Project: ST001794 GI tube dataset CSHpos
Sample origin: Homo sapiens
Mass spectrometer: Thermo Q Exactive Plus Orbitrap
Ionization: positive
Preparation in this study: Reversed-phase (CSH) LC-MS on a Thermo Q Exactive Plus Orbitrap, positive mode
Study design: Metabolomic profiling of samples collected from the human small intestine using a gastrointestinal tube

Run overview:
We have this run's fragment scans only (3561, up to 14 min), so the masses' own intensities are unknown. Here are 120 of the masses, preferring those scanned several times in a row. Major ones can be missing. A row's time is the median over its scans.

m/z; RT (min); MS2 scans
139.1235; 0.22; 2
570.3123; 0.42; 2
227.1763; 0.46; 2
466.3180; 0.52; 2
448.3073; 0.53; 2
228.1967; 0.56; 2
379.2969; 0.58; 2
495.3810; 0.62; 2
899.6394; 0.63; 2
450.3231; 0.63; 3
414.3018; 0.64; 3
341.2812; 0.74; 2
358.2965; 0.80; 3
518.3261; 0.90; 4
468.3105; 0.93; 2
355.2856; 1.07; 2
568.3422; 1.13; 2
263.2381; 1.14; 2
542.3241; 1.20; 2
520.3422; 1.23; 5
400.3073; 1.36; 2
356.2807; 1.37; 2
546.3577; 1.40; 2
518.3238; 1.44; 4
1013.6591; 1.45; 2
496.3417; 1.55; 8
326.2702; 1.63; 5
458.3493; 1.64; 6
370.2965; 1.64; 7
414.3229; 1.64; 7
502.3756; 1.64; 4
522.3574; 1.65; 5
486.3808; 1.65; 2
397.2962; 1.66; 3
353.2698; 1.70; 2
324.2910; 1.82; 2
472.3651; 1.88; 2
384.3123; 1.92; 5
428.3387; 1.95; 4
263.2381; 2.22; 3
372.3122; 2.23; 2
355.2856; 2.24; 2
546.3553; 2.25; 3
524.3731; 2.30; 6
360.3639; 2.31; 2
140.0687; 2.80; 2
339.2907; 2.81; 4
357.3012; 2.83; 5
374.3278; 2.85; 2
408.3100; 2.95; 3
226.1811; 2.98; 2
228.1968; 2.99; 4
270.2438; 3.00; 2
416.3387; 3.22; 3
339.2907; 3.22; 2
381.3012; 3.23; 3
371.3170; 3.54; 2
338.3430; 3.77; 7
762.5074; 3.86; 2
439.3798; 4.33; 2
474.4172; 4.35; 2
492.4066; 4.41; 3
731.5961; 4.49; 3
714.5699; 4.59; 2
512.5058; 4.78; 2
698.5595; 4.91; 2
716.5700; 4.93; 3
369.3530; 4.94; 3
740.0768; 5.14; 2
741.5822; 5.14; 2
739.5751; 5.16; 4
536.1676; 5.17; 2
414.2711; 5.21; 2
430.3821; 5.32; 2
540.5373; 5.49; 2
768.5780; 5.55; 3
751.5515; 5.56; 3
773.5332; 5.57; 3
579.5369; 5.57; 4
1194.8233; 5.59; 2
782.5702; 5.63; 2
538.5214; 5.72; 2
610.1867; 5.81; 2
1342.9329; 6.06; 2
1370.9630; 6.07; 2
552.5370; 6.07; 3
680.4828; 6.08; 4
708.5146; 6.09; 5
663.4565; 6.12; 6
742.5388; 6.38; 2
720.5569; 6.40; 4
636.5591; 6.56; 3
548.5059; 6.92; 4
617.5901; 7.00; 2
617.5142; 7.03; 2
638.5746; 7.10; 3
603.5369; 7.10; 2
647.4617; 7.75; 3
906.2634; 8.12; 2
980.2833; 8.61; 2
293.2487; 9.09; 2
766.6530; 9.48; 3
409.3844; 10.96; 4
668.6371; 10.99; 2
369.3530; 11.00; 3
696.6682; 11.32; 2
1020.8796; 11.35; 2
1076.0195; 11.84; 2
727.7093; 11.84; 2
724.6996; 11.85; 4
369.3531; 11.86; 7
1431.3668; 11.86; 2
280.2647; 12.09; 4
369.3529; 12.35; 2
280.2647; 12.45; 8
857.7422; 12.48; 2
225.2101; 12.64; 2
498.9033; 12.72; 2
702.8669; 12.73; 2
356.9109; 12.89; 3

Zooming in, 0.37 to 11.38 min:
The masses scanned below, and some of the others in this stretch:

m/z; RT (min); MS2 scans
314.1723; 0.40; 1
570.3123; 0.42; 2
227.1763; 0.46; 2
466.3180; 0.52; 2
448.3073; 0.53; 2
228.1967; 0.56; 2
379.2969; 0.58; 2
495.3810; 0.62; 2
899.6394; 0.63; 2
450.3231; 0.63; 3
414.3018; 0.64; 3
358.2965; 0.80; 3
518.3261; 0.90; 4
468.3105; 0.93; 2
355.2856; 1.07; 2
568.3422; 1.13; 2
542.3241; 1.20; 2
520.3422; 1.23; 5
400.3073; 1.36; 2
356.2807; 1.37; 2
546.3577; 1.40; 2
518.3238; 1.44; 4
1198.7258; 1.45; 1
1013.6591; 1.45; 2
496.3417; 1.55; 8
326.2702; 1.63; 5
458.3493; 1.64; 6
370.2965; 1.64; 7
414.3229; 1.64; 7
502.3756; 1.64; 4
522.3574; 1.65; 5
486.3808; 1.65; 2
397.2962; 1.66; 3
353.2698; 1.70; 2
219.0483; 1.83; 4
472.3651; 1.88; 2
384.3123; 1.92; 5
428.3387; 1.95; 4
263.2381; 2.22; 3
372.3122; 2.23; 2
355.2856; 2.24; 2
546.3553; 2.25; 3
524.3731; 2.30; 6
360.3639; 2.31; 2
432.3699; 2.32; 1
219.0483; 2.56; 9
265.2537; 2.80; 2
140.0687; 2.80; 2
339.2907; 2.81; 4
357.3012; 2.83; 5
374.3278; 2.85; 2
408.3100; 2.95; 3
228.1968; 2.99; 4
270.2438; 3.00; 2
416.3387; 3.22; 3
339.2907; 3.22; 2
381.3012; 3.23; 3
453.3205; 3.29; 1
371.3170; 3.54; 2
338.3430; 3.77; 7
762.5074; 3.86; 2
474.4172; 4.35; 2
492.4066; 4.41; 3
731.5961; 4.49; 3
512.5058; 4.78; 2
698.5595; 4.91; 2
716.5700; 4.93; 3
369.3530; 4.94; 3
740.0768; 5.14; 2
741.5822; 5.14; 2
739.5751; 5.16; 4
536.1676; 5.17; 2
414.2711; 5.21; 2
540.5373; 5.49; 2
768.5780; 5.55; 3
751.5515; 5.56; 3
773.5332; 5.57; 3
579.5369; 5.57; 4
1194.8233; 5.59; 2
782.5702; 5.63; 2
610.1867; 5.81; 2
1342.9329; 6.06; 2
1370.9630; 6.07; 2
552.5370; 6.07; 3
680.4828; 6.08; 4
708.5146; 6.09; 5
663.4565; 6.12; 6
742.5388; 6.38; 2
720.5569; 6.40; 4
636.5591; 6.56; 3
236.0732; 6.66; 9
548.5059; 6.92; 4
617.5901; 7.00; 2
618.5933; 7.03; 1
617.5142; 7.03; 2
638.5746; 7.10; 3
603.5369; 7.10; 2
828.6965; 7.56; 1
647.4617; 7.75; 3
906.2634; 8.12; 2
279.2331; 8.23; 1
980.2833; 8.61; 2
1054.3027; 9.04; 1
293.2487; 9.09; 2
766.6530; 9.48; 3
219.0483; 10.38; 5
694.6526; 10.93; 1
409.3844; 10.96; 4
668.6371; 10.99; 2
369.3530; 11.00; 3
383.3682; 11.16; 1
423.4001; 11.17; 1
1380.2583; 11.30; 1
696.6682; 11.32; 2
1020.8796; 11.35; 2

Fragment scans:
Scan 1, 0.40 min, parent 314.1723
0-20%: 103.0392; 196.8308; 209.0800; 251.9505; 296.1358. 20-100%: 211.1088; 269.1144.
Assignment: Mass differences fit C2H7N to 269.1144. Ranked ion formulas (unconfirmed): C14H24N3O5+, score 0.78. If right, neutral C14H23N3O5, [M+H]+. Under C14H24N3O5+: fragment formulas: 269.1144 C12H17N2O5+, 211.1088 C10H15N2O3+, 103.0392 C4H7O3+.

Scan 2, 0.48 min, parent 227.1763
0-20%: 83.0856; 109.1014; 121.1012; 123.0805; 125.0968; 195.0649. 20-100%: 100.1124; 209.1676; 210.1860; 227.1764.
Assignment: Likely formula C12H22N2O2 ([M+H]+, ion C12H23N2O2+). Confidence 0.70.
Chance of each structure for C12H22N2O2 [M+H]+: 1,8-diazacyclotetradecane-2,7-dione, O=C1CCCCC(=O)NCCCCCCN1, p=16%; none of these, p=84%
Peak assignments: 83.0856 = C6H11+; 100.1124 = C6H14N+; 109.1014 = C8H13+; 121.1012 = C9H13+; 123.0805 = C8H11O+; 125.0968 = C8H13O+; 227.1764 = C12H23N2O2+ (precursor)

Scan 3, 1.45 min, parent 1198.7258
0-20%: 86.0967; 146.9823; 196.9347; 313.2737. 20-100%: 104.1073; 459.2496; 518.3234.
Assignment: Small ions: 104.1073 C5H14NO+, 86.0967 C5H12N+. Commonly read as 104.1073 (choline), though other structures fit.

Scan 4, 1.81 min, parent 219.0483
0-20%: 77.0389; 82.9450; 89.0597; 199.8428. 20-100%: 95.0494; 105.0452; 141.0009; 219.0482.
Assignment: The ion is C12H11O2S+. Confidence 1.00. Likely class: Benzene and substituted derivatives.
Peak assignments: 77.0389 = C6H5+; 95.0494 = C6H7O+; 141.0009 = C6H5O2S+ (loss of C6H6); 219.0482 = C12H11O2S+ (precursor)

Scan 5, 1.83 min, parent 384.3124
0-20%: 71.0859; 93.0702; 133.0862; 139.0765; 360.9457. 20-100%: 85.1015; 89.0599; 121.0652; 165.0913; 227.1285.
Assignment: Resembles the [M+NH4]+ spectrum of MG 18:3 (m/z 370.2952); the precursor differs by +CH2. So [M+NH4]+ of C22H38O4. Probably one more CH2 (methylated form or homolog); the site is not known. The scaffold is a hypothesis.
Peak assignments: 71.0859 = C5H11+; 85.1015 = C6H13+; 93.0702 = C7H9+; 121.0652 = C8H9O+; 139.0765 = C8H11O2+; 165.0913 = C10H13O2+; 227.1285 = C12H19O4+

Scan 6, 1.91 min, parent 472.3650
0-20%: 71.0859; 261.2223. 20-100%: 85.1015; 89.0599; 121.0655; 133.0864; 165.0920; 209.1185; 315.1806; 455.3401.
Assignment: Likely formula C26H46O6 ([M+NH4]+, ion C26H50NO6+). Confidence 1.00.
Chance of each structure for C26H46O6 [M+NH4]+: CCCCCCCC(C)(C)c1ccc(OCCOCCOCCOCCOCCO)cc1 (in silico), p=7%; CCCCCCCCCCc1ccc(OCCOCCOCCOCCOCCO)cc1 (in silico), p=6%; none of these, p=87%
Peak assignments: 71.0859 = C5H11+; 85.1015 = C6H13+; 121.0655 = C8H9O+; 165.0920 = C10H13O2+; 209.1185 = C12H17O3+; 315.1806 = C16H27O6+

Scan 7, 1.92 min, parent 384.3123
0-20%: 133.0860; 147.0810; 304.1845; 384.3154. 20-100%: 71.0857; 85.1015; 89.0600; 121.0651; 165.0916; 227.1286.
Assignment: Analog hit: MG 18:3 | [M+NH4]+ | delta +14.0157 | +CH2. So [M+NH4]+ of C22H38O4. Suggests one more CH2 (methylated form or homolog). The formula is firmer than the structure.
Peak assignments: 71.0857 = C5H11+; 85.1015 = C6H13+; 121.0651 = C8H9O+; 147.0810 = C10H11O+; 165.0916 = C10H13O2+; 227.1286 = C12H19O4+; 384.3154 = C22H42NO4+ (precursor)

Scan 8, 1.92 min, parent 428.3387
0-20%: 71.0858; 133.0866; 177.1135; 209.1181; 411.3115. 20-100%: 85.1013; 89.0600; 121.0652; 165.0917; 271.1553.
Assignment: The ion is C24H46NO5+. Confidence 1.00.
Peak assignments: 71.0858 = C5H11+; 85.1013 = C6H13+; 121.0652 = C8H9O+; 165.0917 = C10H13O2+; 209.1181 = C12H17O3+; 271.1553 = C14H23O5+; 411.3115 = C24H43O5+ (loss of NH3)

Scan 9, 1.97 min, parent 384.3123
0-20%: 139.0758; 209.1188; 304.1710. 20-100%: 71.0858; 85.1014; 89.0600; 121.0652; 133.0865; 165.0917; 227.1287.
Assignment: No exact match. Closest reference: MG 18:3 ([M+NH4]+ 370.2952), shifted by +14.0157 (+CH2). Formula C22H38O4, [M+NH4]+. Suggests one more CH2 (methylated form or homolog). Treat the relationship as a lead only.
Peak assignments: 71.0858 = C5H11+; 85.1014 = C6H13+; 121.0652 = C8H9O+; 139.0758 = C8H11O2+; 165.0917 = C10H13O2+; 209.1188 = C12H17O3+; 227.1287 = C12H19O4+

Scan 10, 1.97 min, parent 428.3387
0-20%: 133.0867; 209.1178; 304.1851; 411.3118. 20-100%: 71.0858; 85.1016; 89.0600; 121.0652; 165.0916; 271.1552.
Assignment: The ion is C24H46NO5+. Confidence 1.00.
Peak assignments: 71.0858 = C5H11+; 85.1016 = C6H13+; 121.0652 = C8H9O+; 165.0916 = C10H13O2+; 209.1178 = C12H17O3+; 271.1552 = C14H23O5+; 411.3118 = C24H43O5+ (loss of NH3)

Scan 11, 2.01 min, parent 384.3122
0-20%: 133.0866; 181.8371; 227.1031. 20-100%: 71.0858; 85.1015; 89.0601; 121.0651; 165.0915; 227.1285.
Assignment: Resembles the [M+NH4]+ spectrum of MG 18:3 (m/z 370.2952); the precursor differs by +CH2. Formula C22H38O4, [M+NH4]+. Likely change: one more CH2 (methylated form or homolog). The formula is firmer than the structure.
Peak assignments: 71.0858 = C5H11+; 85.1015 = C6H13+; 121.0651 = C8H9O+; 165.0915 = C10H13O2+; 227.1285 = C12H19O4+

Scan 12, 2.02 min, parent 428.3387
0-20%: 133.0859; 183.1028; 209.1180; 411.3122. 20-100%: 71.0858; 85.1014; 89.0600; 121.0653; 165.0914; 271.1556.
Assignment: The ion is C24H46NO5+. Confidence 1.00.
Peak assignments: 71.0858 = C5H11+; 85.1014 = C6H13+; 121.0653 = C8H9O+; 165.0914 = C10H13O2+; 183.1028 = C10H15O3+; 209.1180 = C12H17O3+; 271.1556 = C14H23O5+; 411.3122 = C24H43O5+ (loss of NH3)

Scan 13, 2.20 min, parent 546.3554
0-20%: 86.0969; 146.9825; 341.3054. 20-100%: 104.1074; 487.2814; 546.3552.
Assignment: [M+Na]+ of LPC 18:0, C26H54NO7P; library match, given at the level the spectrum supports.
Peak assignments: 86.0969 = C5H12N+; 104.1074 = C5H14NO+; 146.9825 = C2H5NaO4P+; 341.3054 = C21H41O3+; 487.2814 = C23H45NaO7P+ (loss of C3H9N); 546.3552 = C26H54NNaO7P+ (precursor)

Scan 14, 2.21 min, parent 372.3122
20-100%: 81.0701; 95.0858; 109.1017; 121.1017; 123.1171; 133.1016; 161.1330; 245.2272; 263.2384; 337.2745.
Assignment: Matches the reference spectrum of MG 18:2: C21H38O4, ion [M+NH4]+.
Peak assignments: 81.0701 = C6H9+; 95.0858 = C7H11+; 109.1017 = C8H13+; 121.1017 = C9H13+; 123.1171 = C9H15+; 133.1016 = C10H13+; 161.1330 = C12H17+; 245.2272 = C18H29+; 263.2384 = C18H31O+; 337.2745 = C21H37O3+ (loss of H2O + NH3)

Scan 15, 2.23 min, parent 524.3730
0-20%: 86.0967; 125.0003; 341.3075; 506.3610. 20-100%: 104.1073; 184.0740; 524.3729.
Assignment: Comes out with scan 13, and together they fit one molecule, C26H54NO7P, as [M+Na]+ there and [M+H]+ here. LPC 18:0, C26H54NO7P, [M+H]+; lysophosphatidylcholine by its class-specific fragments.
Peak assignments: 86.0967 = C5H12N+; 104.1073 = C5H14NO+; 125.0003 = C2H6O4P+; 184.0740 = C5H15NO4P+; 506.3610 = C26H53NO6P+ (loss of H2O); 524.3729 = C26H55NO7P+ (precursor)

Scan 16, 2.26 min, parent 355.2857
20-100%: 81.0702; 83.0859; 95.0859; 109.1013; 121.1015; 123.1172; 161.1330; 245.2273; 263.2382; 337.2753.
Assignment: Appears at about the same time as scan 14, and together they fit one molecule, C21H38O4, as [M+NH4]+ there and [M+H]+ here. The ion is then C21H39O4+.
Peak assignments: 81.0702 = C6H9+; 83.0859 = C6H11+; 95.0859 = C7H11+; 109.1013 = C8H13+; 121.1015 = C9H13+; 123.1172 = C9H15+; 161.1330 = C12H17+; 245.2273 = C18H29+; 263.2382 = C18H31O+ (loss of C3H8O3); 337.2753 = C21H37O3+ (loss of H2O)

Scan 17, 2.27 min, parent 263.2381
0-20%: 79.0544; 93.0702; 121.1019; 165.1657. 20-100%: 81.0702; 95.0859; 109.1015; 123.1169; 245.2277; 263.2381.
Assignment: The ion is C18H31O+. Confidence 1.00. Likely class: Fatty Acyls.
Peak assignments: 79.0544 = C6H7+; 81.0702 = C6H9+; 93.0702 = C7H9+; 95.0859 = C7H11+; 109.1015 = C8H13+; 121.1019 = C9H13+; 123.1169 = C9H15+; 245.2277 = C18H29+ (loss of H2O); 263.2381 = C18H31O+ (precursor)

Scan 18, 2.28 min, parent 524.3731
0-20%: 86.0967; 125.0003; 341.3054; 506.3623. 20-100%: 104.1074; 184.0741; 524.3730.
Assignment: Comes out with scan 13, and the two masses fit one molecule, C26H54NO7P, as [M+Na]+ there and [M+H]+ here. lysophosphatidylcholine; LPC 18:0; C26H54NO7P; [M+H]+.
Peak assignments: 86.0967 = C5H12N+; 104.1074 = C5H14NO+; 125.0003 = C2H6O4P+; 184.0741 = C5H15NO4P+; 506.3623 = C26H53NO6P+ (loss of H2O); 524.3730 = C26H55NO7P+ (precursor)

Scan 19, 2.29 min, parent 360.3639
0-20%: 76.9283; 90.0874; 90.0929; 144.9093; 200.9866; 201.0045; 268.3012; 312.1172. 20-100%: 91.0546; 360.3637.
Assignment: [M]+ of C25H46N: Cetalkonium, CCCCCCCCCCCCCCCC[N+](C)(C)Cc1ccccc1, or an isomer much like it. Confidence 0.91. Likely class: Benzene and substituted derivatives.
Peak assignments: 91.0546 = C7H7+; 268.3012 = C18H38N+ (loss of C7H8); 360.3637 = C25H46N+ (precursor)

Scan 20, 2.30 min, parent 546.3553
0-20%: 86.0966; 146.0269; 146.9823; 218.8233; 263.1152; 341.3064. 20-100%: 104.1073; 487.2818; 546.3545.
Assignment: LPC 18:0, C26H54NO7P, [M+Na]+ (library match).
Peak assignments: 86.0966 = C5H12N+; 104.1073 = C5H14NO+; 146.9823 = C2H5NaO4P+; 341.3064 = C21H41O3+; 487.2818 = C23H45NaO7P+ (loss of C3H9N); 546.3545 = C26H54NNaO7P+ (precursor)

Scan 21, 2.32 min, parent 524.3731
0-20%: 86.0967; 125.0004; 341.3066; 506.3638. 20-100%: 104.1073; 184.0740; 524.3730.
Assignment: Elutes with scan 13, and the two masses fit one molecule, C26H54NO7P, as [M+Na]+ there and [M+H]+ here. lysophosphatidylcholine; LPC 18:0; C26H54NO7P; [M+H]+.
Peak assignments: 86.0967 = C5H12N+; 104.1073 = C5H14NO+; 125.0004 = C2H6O4P+; 184.0740 = C5H15NO4P+; 524.3730 = C26H55NO7P+ (precursor)

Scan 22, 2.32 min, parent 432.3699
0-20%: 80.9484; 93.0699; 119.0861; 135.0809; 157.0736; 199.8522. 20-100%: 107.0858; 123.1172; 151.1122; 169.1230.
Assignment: Best ion formula, uncertain: C24H50NO5+. This spectrum alone may not be enough to confirm it. Confidence 0.58.
Chance of each structure for C24H46O5 [M+NH4]+: 2-[2-(2-hydroxyethoxy)ethoxy]ethyl (Z)-octadec-9-enoate, CCCCCCCCC=CCCCCCCCC(=O)OCCOCCOCCO, p=27%; none of these, p=73%
Peak assignments: 107.0858 = C8H11+; 119.0861 = C9H11+; 123.1172 = C9H15+; 151.1122 = C10H15O+; 169.1230 = C10H17O2+

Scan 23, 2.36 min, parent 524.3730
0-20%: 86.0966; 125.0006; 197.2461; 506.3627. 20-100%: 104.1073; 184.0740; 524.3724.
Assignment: Elutes with scan 13, and together they fit one molecule, C26H54NO7P, as [M+Na]+ there and [M+H]+ here. [M+H]+ of LPC 18:0, C26H54NO7P (rule-based lipid annotation).
Peak assignments: 86.0966 = C5H12N+; 104.1073 = C5H14NO+; 125.0006 = C2H6O4P+; 184.0740 = C5H15NO4P+; 506.3627 = C26H53NO6P+ (loss of H2O); 524.3724 = C26H55NO7P+ (precursor)

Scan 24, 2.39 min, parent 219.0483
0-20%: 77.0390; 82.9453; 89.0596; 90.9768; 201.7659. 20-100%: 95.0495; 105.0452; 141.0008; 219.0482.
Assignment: The ion is C12H11O2S+. Confidence 1.00.
Peak assignments: 77.0390 = C6H5+; 95.0495 = C6H7O+; 141.0008 = C6H5O2S+ (loss of C6H6); 219.0482 = C12H11O2S+ (precursor)

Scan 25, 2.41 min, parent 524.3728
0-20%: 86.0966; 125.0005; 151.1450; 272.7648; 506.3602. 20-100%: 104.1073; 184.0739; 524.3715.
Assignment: This mass peaks at the same time as that of scan 13, and together they fit one molecule, C26H54NO7P, as [M+Na]+ there and [M+H]+ here. [M+H]+ of LPC 18:0, C26H54NO7P (rule-based lipid annotation).
Peak assignments: 86.0966 = C5H12N+; 104.1073 = C5H14NO+; 184.0739 = C5H15NO4P+; 524.3715 = C26H55NO7P+ (precursor)

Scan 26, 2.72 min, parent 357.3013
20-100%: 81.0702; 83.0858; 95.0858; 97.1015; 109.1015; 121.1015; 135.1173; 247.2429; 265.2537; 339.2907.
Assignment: C21H40O4, seen as [M+H]+: MG 18:1.
Peak assignments: 81.0702 = C6H9+; 83.0858 = C6H11+; 95.0858 = C7H11+; 97.1015 = C7H13+; 109.1015 = C8H13+; 121.1015 = C9H13+; 135.1173 = C10H15+; 247.2429 = C18H31+; 265.2537 = C18H33O+ (loss of C3H8O3); 339.2907 = C21H39O3+ (loss of H2O)

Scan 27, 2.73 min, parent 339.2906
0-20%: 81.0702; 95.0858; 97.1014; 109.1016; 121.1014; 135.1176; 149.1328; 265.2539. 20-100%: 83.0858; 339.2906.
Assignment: Comes out with scan 26, and together they fit one molecule, C21H40O4, as [M+H]+ there and [M+H-H2O]+ here. That would make the ion C21H39O3+.
Peak assignments: 81.0702 = C6H9+; 83.0858 = C6H11+; 95.0858 = C7H11+; 97.1014 = C7H13+; 109.1016 = C8H13+; 121.1014 = C9H13+; 135.1176 = C10H15+; 149.1328 = C11H17+; 265.2539 = C18H33O+ (loss of C3H6O2); 339.2906 = C21H39O3+ (precursor)

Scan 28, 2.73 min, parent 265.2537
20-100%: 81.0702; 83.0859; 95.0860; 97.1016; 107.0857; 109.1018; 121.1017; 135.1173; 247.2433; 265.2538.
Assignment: The ion is C18H33O+. Confidence 1.00.
Peak assignments: 81.0702 = C6H9+; 83.0859 = C6H11+; 95.0860 = C7H11+; 97.1016 = C7H13+; 107.0857 = C8H11+; 109.1018 = C8H13+; 121.1017 = C9H13+; 135.1173 = C10H15+; 247.2433 = C18H31+ (loss of H2O); 265.2538 = C18H33O+ (precursor)

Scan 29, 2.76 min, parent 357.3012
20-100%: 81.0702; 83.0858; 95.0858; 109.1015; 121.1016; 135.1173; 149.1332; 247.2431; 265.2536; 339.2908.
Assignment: MG 18:1, C21H40O4, [M+H]+ (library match).
Peak assignments: 81.0702 = C6H9+; 83.0858 = C6H11+; 95.0858 = C7H11+; 109.1015 = C8H13+; 121.1016 = C9H13+; 135.1173 = C10H15+; 149.1332 = C11H17+; 247.2431 = C18H31+; 265.2536 = C18H33O+ (loss of C3H8O3); 339.2908 = C21H39O3+ (loss of H2O)

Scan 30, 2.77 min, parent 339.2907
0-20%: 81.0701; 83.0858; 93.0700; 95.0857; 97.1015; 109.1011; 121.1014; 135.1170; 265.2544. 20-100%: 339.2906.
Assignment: Comes out with scan 26, and the two masses fit one molecule, C21H40O4, as [M+H]+ there and [M+H-H2O]+ here. That would make the ion C21H39O3+.
Peak assignments: 81.0701 = C6H9+; 83.0858 = C6H11+; 93.0700 = C7H9+; 95.0857 = C7H11+; 97.1015 = C7H13+; 109.1011 = C8H13+; 121.1014 = C9H13+; 135.1170 = C10H15+; 265.2544 = C18H33O+ (loss of C3H6O2); 339.2906 = C21H39O3+ (precursor)

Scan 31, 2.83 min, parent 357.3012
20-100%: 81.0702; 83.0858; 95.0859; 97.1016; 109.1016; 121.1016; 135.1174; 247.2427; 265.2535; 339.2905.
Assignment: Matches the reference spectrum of MG 18:1: C21H40O4, ion [M+H]+.
Peak assignments: 81.0702 = C6H9+; 83.0858 = C6H11+; 95.0859 = C7H11+; 97.1016 = C7H13+; 109.1016 = C8H13+; 121.1016 = C9H13+; 135.1174 = C10H15+; 247.2427 = C18H31+; 265.2535 = C18H33O+ (loss of C3H8O3); 339.2905 = C21H39O3+ (loss of H2O)

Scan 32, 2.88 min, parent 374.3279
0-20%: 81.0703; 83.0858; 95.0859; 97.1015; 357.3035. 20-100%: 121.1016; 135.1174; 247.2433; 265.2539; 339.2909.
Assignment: Elutes with scan 26, and together they fit one molecule, C21H40O4, as [M+H]+ there and [M+NH4]+ here. Tentative: MG 18:1 (C21H40O4, [M+NH4]+).
Peak assignments: 81.0703 = C6H9+; 83.0858 = C6H11+; 95.0859 = C7H11+; 97.1015 = C7H13+; 121.1016 = C9H13+; 135.1174 = C10H15+; 247.2433 = C18H31+; 265.2539 = C18H33O+; 339.2909 = C21H39O3+ (loss of H2O + NH3)

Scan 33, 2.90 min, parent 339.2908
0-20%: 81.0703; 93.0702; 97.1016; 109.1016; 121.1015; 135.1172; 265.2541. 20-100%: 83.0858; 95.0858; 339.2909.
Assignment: Appears at about the same time as scan 26, and together they fit one molecule, C21H40O4, as [M+H]+ there and [M+H-H2O]+ here. That would make the ion C21H39O3+.
Peak assignments: 81.0703 = C6H9+; 83.0858 = C6H11+; 93.0702 = C7H9+; 95.0858 = C7H11+; 97.1016 = C7H13+; 109.1016 = C8H13+; 121.1015 = C9H13+; 135.1172 = C10H15+; 265.2541 = C18H33O+ (loss of C3H6O2); 339.2909 = C21H39O3+ (precursor)

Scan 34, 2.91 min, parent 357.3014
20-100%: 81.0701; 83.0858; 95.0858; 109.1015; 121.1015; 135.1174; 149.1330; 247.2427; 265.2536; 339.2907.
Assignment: MG 18:1, C21H40O4, [M+H]+ (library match).
Peak assignments: 81.0701 = C6H9+; 83.0858 = C6H11+; 95.0858 = C7H11+; 109.1015 = C8H13+; 121.1015 = C9H13+; 135.1174 = C10H15+; 149.1330 = C11H17+; 247.2427 = C18H31+; 265.2536 = C18H33O+ (loss of C3H8O3); 339.2907 = C21H39O3+ (loss of H2O)

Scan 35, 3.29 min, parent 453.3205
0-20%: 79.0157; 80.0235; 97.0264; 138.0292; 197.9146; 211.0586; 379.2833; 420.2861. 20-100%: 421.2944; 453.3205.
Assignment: Mass differences fit CH4O to 421.2944. Ranked ion formulas (unconfirmed): C24H46NaO6+, score 0.10.

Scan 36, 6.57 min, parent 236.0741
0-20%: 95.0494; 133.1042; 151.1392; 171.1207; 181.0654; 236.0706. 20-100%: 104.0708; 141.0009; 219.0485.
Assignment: Mass differences fit NH3 to 219.0485. Small ions: 104.0708 C4H10NO2+, 95.0494 C6H7O+.

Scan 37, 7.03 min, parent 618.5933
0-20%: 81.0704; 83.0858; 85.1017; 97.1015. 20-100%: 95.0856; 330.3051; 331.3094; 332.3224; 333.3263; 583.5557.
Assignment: Mass differences fit H2O + NH3 to 583.5557. Small ions: 97.1015 C7H13+, 95.0856 C7H11+, 85.1017 C6H13+, 83.0858 C6H11+, 81.0704 C6H9+.

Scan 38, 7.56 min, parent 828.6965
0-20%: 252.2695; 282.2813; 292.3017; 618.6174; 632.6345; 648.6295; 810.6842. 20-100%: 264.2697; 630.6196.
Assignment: Likely formula C48H93NO9 ([M+H]+, ion C48H94NO9+). Confidence 0.96.
Peak assignments: 252.2695 = C17H34N+; 264.2697 = C18H34N+; 292.3017 = C20H38N+; 630.6196 = C42H80NO2+; 632.6345 = C42H82NO2+; 648.6295 = C42H82NO3+; 810.6842 = C48H92NO8+ (loss of H2O)

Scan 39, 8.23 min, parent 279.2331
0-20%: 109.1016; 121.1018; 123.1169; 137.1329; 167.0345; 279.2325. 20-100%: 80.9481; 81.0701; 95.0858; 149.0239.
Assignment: The ion is C18H31O2+. Much of the strong signal is not assigned to this ion.

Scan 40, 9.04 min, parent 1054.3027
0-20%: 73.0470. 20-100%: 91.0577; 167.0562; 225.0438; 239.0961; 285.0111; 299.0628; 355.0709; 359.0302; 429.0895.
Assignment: Reads as siloxane background ion. Confidence 0.95.

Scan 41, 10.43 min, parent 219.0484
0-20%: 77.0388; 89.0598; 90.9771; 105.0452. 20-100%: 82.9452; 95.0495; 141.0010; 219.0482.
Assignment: [M+H]+ of C12H10O2S, probably Diphenylsulfone, O=S(=O)(c1ccccc1)c1ccccc1. Confidence 0.86.
Chance of each structure for C12H10O2S [M+H]+: Diphenylsulfone, O=S(=O)(c1ccccc1)c1ccccc1, p=86%; none of these, p=14%
Peak assignments: 77.0388 = C6H5+ phenyl; 95.0495 = C6H7O+; 141.0010 = C6H5O2S+ from *S(=O)(=O)c1ccccc1; 219.0482 = C12H11O2S+ (precursor)

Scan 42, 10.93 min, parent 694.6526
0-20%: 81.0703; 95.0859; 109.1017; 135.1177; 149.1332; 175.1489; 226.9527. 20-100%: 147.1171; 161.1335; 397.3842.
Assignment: Likely formula C47H80O2 ([M+NH4]+, ion C47H84NO2+). Confidence 0.96.
Chance of each structure for C47H80O2 [M+NH4]+: CCCCCCCCC=CCC=CCCCCC(=O)OC1CCC2(C)C(=CCC3C2CCC2(C)C(C(C)CCC(CC)C(C)C)CCC32)C1 (in silico), p=9%; CCCCCCCCCC=CC=CCCCCCC(=O)OC1CCC2(C)C(=CCC3C2CCC2(C)C(C(C)CCC(C)C(C)C)CCC32)C1, p=4%; none of these, p=87%
Peak assignments: 81.0703 = C6H9+; 95.0859 = C7H11+; 109.1017 = C8H13+; 135.1177 = C10H15+; 147.1171 = C11H15+; 149.1332 = C11H17+; 161.1335 = C12H17+; 175.1489 = C13H19+; 397.3842 = C29H49+

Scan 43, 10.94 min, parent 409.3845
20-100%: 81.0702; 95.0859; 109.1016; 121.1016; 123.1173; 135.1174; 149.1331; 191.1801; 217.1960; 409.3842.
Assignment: The ion is C30H49+. Confidence 1.00.
Peak assignments: 81.0702 = C6H9+; 95.0859 = C7H11+; 109.1016 = C8H13+; 121.1016 = C9H13+; 123.1173 = C9H15+; 135.1174 = C10H15+; 149.1331 = C11H17+; 191.1801 = C14H23+; 217.1960 = C16H25+; 409.3842 = C30H49+ (precursor)

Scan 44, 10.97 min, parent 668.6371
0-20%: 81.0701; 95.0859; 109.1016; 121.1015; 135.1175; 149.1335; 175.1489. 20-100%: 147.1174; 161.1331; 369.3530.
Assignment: CE 18:1, C45H78O2, [M+NH4]+; cholesteryl ester by its class-specific fragments.
Peak assignments: 81.0701 = C6H9+; 95.0859 = C7H11+; 109.1016 = C8H13+; 121.1015 = C9H13+; 135.1175 = C10H15+; 147.1174 = C11H15+; 149.1335 = C11H17+; 161.1331 = C12H17+; 175.1489 = C13H19+; 369.3530 = C27H45+

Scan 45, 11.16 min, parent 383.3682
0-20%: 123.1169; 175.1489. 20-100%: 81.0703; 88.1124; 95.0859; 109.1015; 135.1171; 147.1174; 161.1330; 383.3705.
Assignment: The ion is C28H47+. Confidence 1.00.
Peak assignments: 81.0703 = C6H9+; 95.0859 = C7H11+; 109.1015 = C8H13+; 123.1169 = C9H15+; 135.1171 = C10H15+; 147.1174 = C11H15+; 161.1330 = C12H17+; 175.1489 = C13H19+; 383.3705 = C28H47+ (precursor)

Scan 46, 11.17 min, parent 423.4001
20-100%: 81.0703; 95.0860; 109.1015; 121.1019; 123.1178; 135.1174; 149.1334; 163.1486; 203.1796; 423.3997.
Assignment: The ion is C31H51+. Confidence 0.92.
Peak assignments: 81.0703 = C6H9+; 95.0860 = C7H11+; 109.1015 = C8H13+; 121.1019 = C9H13+; 123.1178 = C9H15+; 135.1174 = C10H15+; 149.1334 = C11H17+; 163.1486 = C12H19+; 203.1796 = C15H23+; 423.3997 = C31H51+ (precursor)

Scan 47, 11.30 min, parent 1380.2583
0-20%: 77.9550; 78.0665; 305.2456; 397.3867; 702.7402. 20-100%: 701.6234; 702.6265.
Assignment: The ion is C94H164NaO4+. Another ion of the same compound would help confirm this. Much of the strong signal is not assigned to this ion.

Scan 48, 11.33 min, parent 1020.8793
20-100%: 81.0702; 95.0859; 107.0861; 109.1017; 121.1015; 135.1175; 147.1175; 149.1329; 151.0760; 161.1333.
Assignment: Small ions: 161.1333 C12H17+, 151.0760 C9H11O2+, 149.1329 C11H17+, 147.1175 C11H15+, 135.1175 C10H15+, 121.1015 C9H13+, 109.1017 C8H13+, 107.0861 C8H11+, 95.0859 C7H11+, 81.0702 C6H9+.

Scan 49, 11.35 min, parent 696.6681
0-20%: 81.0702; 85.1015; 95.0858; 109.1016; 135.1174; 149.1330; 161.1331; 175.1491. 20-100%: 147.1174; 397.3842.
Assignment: [M+NH4]+ of C47H82O2: SE 29:1/18:1, CCCCCCCCC=CCCCCCCCC(=O)OC1CCC2(C)C(=CCC3C2CCC2(C)C(C(C)CCC(CC)C(C)C)CCC32)C1, or an isomer much like it. Confidence 0.92. Likely class: Steroids and steroid derivatives.
Chance of each structure for C47H82O2 [M+NH4]+: SE 29:1/18:1, CCCCCCCCC=CCCCCCCCC(=O)OC1CCC2(C)C(=CCC3C2CCC2(C)C(C(C)CCC(CC)C(C)C)CCC32)C1, p=22%; CCCCCCCCCC=CCCCCCCCC(=O)OC1CCC2(C)C(=CCC3C2CCC2(C)C(C(C)CCC(C)C(C)C)CCC32)C1, p=7%; CCCCCC=CCC=CCCCCCCCC(=O)OC1CCCC2CCC3C4CCC(C(C)CCC(CC)C(C)C)C4(C)CCC3C21C, p=4%; none of these, p=67%
Peak assignments: 81.0702 = C6H9+; 85.1015 = C6H13+; 95.0858 = C7H11+; 109.1016 = C8H13+; 135.1174 = C10H15+; 147.1174 = C11H15+; 149.1330 = C11H17+; 161.1331 = C12H17+; 175.1491 = C13H19+; 397.3842 = C29H49+

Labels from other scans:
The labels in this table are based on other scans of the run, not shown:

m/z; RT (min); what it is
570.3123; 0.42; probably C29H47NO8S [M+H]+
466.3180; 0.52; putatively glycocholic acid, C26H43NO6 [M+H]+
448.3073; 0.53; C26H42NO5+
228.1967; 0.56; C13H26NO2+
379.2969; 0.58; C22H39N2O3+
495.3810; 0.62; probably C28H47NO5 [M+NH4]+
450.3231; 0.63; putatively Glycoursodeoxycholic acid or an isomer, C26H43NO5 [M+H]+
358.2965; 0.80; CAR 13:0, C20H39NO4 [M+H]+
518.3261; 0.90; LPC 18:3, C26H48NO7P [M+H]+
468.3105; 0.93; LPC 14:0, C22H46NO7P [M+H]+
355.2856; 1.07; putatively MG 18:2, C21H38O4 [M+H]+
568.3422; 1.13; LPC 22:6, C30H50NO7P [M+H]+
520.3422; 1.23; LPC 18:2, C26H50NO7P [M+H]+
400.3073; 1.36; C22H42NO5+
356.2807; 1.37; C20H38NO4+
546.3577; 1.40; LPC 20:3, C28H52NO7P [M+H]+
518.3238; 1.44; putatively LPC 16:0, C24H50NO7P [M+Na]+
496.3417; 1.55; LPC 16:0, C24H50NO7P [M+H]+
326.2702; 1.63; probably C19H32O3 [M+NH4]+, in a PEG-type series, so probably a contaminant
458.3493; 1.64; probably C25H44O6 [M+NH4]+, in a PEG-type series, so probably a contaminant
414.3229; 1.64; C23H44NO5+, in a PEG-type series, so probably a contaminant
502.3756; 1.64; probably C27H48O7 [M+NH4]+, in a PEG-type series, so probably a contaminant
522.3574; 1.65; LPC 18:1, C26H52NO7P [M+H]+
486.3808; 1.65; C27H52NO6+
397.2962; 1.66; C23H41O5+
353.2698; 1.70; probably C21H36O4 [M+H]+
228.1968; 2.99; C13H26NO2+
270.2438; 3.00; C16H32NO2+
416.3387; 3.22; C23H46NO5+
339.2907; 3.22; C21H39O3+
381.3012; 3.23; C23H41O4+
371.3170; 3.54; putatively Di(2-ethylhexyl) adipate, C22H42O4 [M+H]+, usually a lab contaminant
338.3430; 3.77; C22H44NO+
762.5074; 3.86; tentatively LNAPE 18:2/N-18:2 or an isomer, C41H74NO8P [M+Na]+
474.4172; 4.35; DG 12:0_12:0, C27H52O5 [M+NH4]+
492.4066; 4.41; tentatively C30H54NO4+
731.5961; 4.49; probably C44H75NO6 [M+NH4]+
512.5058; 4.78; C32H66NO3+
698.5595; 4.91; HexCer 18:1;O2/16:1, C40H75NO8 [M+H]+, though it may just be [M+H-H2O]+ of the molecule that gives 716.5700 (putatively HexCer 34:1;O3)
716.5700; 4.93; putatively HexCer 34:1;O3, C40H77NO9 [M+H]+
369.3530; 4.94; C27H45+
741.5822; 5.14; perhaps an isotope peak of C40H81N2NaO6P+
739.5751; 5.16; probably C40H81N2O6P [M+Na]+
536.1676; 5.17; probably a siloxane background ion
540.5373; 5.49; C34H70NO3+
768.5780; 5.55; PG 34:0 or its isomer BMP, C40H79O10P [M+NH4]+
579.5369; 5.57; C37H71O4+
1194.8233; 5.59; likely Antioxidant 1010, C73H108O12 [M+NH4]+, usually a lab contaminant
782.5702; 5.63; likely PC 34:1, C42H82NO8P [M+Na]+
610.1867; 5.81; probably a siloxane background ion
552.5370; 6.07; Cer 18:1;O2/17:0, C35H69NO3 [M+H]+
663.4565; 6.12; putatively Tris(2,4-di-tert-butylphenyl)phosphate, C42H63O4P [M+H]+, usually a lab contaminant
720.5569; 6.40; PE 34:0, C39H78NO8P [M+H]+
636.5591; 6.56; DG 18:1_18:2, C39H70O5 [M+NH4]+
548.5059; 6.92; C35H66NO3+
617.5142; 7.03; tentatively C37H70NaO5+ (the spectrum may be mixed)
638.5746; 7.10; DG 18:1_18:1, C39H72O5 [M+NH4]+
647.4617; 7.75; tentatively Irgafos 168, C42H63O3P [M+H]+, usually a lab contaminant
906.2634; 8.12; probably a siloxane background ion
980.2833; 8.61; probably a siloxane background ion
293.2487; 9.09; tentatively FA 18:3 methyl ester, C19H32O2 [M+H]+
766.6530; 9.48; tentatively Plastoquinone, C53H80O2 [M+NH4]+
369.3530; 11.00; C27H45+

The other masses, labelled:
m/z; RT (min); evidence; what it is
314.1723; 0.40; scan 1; not assigned
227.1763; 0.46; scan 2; probably C12H22N2O2 [M+H]+
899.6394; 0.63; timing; probably [2M+H]+ of the molecule that gives 450.3231 (putatively Glycoursodeoxycholic acid or an isomer)
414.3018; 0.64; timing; probably [M+H-2H2O]+ of the molecule that gives 450.3231 (putatively Glycoursodeoxycholic acid or an isomer)
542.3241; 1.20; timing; probably [M+Na]+ of the molecule that gives 520.3422 (LPC 18:2)
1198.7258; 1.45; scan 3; not assigned
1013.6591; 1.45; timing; probably [2M+Na]+ of the molecule that gives 518.3238 (putatively LPC 16:0)
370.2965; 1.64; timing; probably [M+NH4]+ of the molecule that gives 353.2698 (C21H36O4)
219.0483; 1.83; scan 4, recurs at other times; C12H11O2S+ (perhaps background, or a peak's tail)
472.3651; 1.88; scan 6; probably C26H46O6 [M+NH4]+
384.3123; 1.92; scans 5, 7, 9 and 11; probably C22H38O4 [M+NH4]+
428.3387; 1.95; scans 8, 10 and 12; C24H46NO5+
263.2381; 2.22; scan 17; C18H31O+
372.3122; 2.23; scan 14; putatively MG 18:2, C21H38O4 [M+NH4]+
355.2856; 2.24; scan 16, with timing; probably [M+H]+ of the molecule that gives 372.3122 (putatively MG 18:2)
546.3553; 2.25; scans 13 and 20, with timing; probably [M+Na]+ of the molecule that gives 524.3731 (LPC 18:0)
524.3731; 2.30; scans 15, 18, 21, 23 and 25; LPC 18:0, C26H54NO7P [M+H]+
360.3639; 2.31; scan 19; Cetalkonium or an isomer, C25H46N [M]+, usually a lab contaminant
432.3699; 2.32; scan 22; tentatively C24H50NO5+
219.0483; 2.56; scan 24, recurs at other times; C12H11O2S+ (perhaps background, or a peak's tail)
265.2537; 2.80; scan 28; C18H33O+
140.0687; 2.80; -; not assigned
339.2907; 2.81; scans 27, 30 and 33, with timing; probably [M+H-H2O]+ of the molecule that gives 357.3012 (putatively MG 18:1)
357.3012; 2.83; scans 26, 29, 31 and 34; putatively MG 18:1, C21H40O4 [M+H]+
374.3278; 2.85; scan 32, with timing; probably [M+NH4]+ of the molecule that gives 357.3012 (putatively MG 18:1)
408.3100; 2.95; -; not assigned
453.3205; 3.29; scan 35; not assigned
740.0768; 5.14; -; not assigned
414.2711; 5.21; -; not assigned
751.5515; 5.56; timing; probably [M+H]+ of the molecule that gives 768.5780 (PG 34:0 or its isomer BMP)
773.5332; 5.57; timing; probably [M+Na]+ of the molecule that gives 768.5780 (PG 34:0 or its isomer BMP)
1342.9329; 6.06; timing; probably [2M+NH4]+ of the molecule that gives 663.4565 (putatively Tris(2,4-di-tert-butylphenyl)phosphate), usually a lab contaminant
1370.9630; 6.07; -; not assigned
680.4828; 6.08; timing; probably [M+NH4]+ of the molecule that gives 663.4565 (putatively Tris(2,4-di-tert-butylphenyl)phosphate), usually a lab contaminant
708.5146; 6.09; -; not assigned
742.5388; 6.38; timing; probably [M+Na]+ of the molecule that gives 720.5569 (PE 34:0)
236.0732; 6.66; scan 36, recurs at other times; not assigned (perhaps background, or a peak's tail)
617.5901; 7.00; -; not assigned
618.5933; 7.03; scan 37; not assigned
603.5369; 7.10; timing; probably [M+H-H2O]+ of the molecule that gives 638.5746 (DG 18:1_18:1)
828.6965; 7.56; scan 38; probably C48H93NO9 [M+H]+
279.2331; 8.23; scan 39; probably C18H31O2+ (the spectrum may be mixed)
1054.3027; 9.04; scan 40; probably a siloxane background ion
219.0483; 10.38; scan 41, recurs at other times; likely Diphenylsulfone, C12H10O2S [M+H]+, usually a lab contaminant (perhaps background, or a peak's tail)
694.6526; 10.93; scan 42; probably C47H80O2 [M+NH4]+
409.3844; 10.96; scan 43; C30H49+
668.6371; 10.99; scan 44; CE 18:1, C45H78O2 [M+NH4]+
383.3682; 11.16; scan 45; C28H47+
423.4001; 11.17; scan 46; C31H51+
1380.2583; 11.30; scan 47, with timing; probably [2M+Na]+ of the molecule that gives 696.6682 (SE 29:1/18:1 or an isomer)
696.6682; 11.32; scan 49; SE 29:1/18:1 or an isomer, C47H82O2 [M+NH4]+
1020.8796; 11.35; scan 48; not assigned

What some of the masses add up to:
- At 0.63 min, 3 masses probably come from one molecule, putatively Glycoursodeoxycholic acid or an isomer (C26H43NO5): 450.3231 [M+H]+, 414.3018 [M+H-2H2O]+ and 899.6394 [2M+H]+.
- At 1.23 min, 2 masses probably come from one molecule, LPC 18:2 (C26H50NO7P): 520.3422 [M+H]+ and 542.3241 [M+Na]+.
- At 1.44 min, 2 masses probably come from one molecule, putatively LPC 16:0 (C24H50NO7P): 518.3238 [M+Na]+ and 1013.6591 [2M+Na]+.
- At 1.70 min, 2 masses probably come from one molecule, C21H36O4: 353.2698 [M+H]+ and 370.2965 [M+NH4]+.
- At 2.23 min, 2 masses probably come from one molecule, putatively MG 18:2 (C21H38O4): 372.3122 [M+NH4]+ and 355.2856 [M+H]+.
- At 2.30 min, 2 masses probably come from one molecule, LPC 18:0 (C26H54NO7P): 524.3731 [M+H]+ and 546.3553 [M+Na]+.
- At 2.83 min, 3 masses probably come from one molecule, putatively MG 18:1 (C21H40O4): 357.3012 [M+H]+, 374.3278 [M+NH4]+ and 339.2907 [M+H-H2O]+.
- At 5.55 min, 3 masses probably come from one molecule, PG 34:0 or its isomer BMP (C40H79O10P): 768.5780 [M+NH4]+, 751.5515 [M+H]+ and 773.5332 [M+Na]+.
- At 6.12 min, 3 masses probably come from one molecule, putatively Tris(2,4-di-tert-butylphenyl)phosphate (C42H63O4P), usually a lab contaminant: 663.4565 [M+H]+, 680.4828 [M+NH4]+ and 1342.9329 [2M+NH4]+.
- At 6.40 min, 2 masses probably come from one molecule, PE 34:0 (C39H78NO8P): 720.5569 [M+H]+ and 742.5388 [M+Na]+.
- At 7.10 min, 2 masses probably come from one molecule, DG 18:1_18:1 (C39H72O5): 638.5746 [M+NH4]+ and 603.5369 [M+H-H2O]+.
- At 11.32 min, 2 masses probably come from one molecule, SE 29:1/18:1 or an isomer (C47H82O2): 696.6682 [M+NH4]+ and 1380.2583 [2M+Na]+.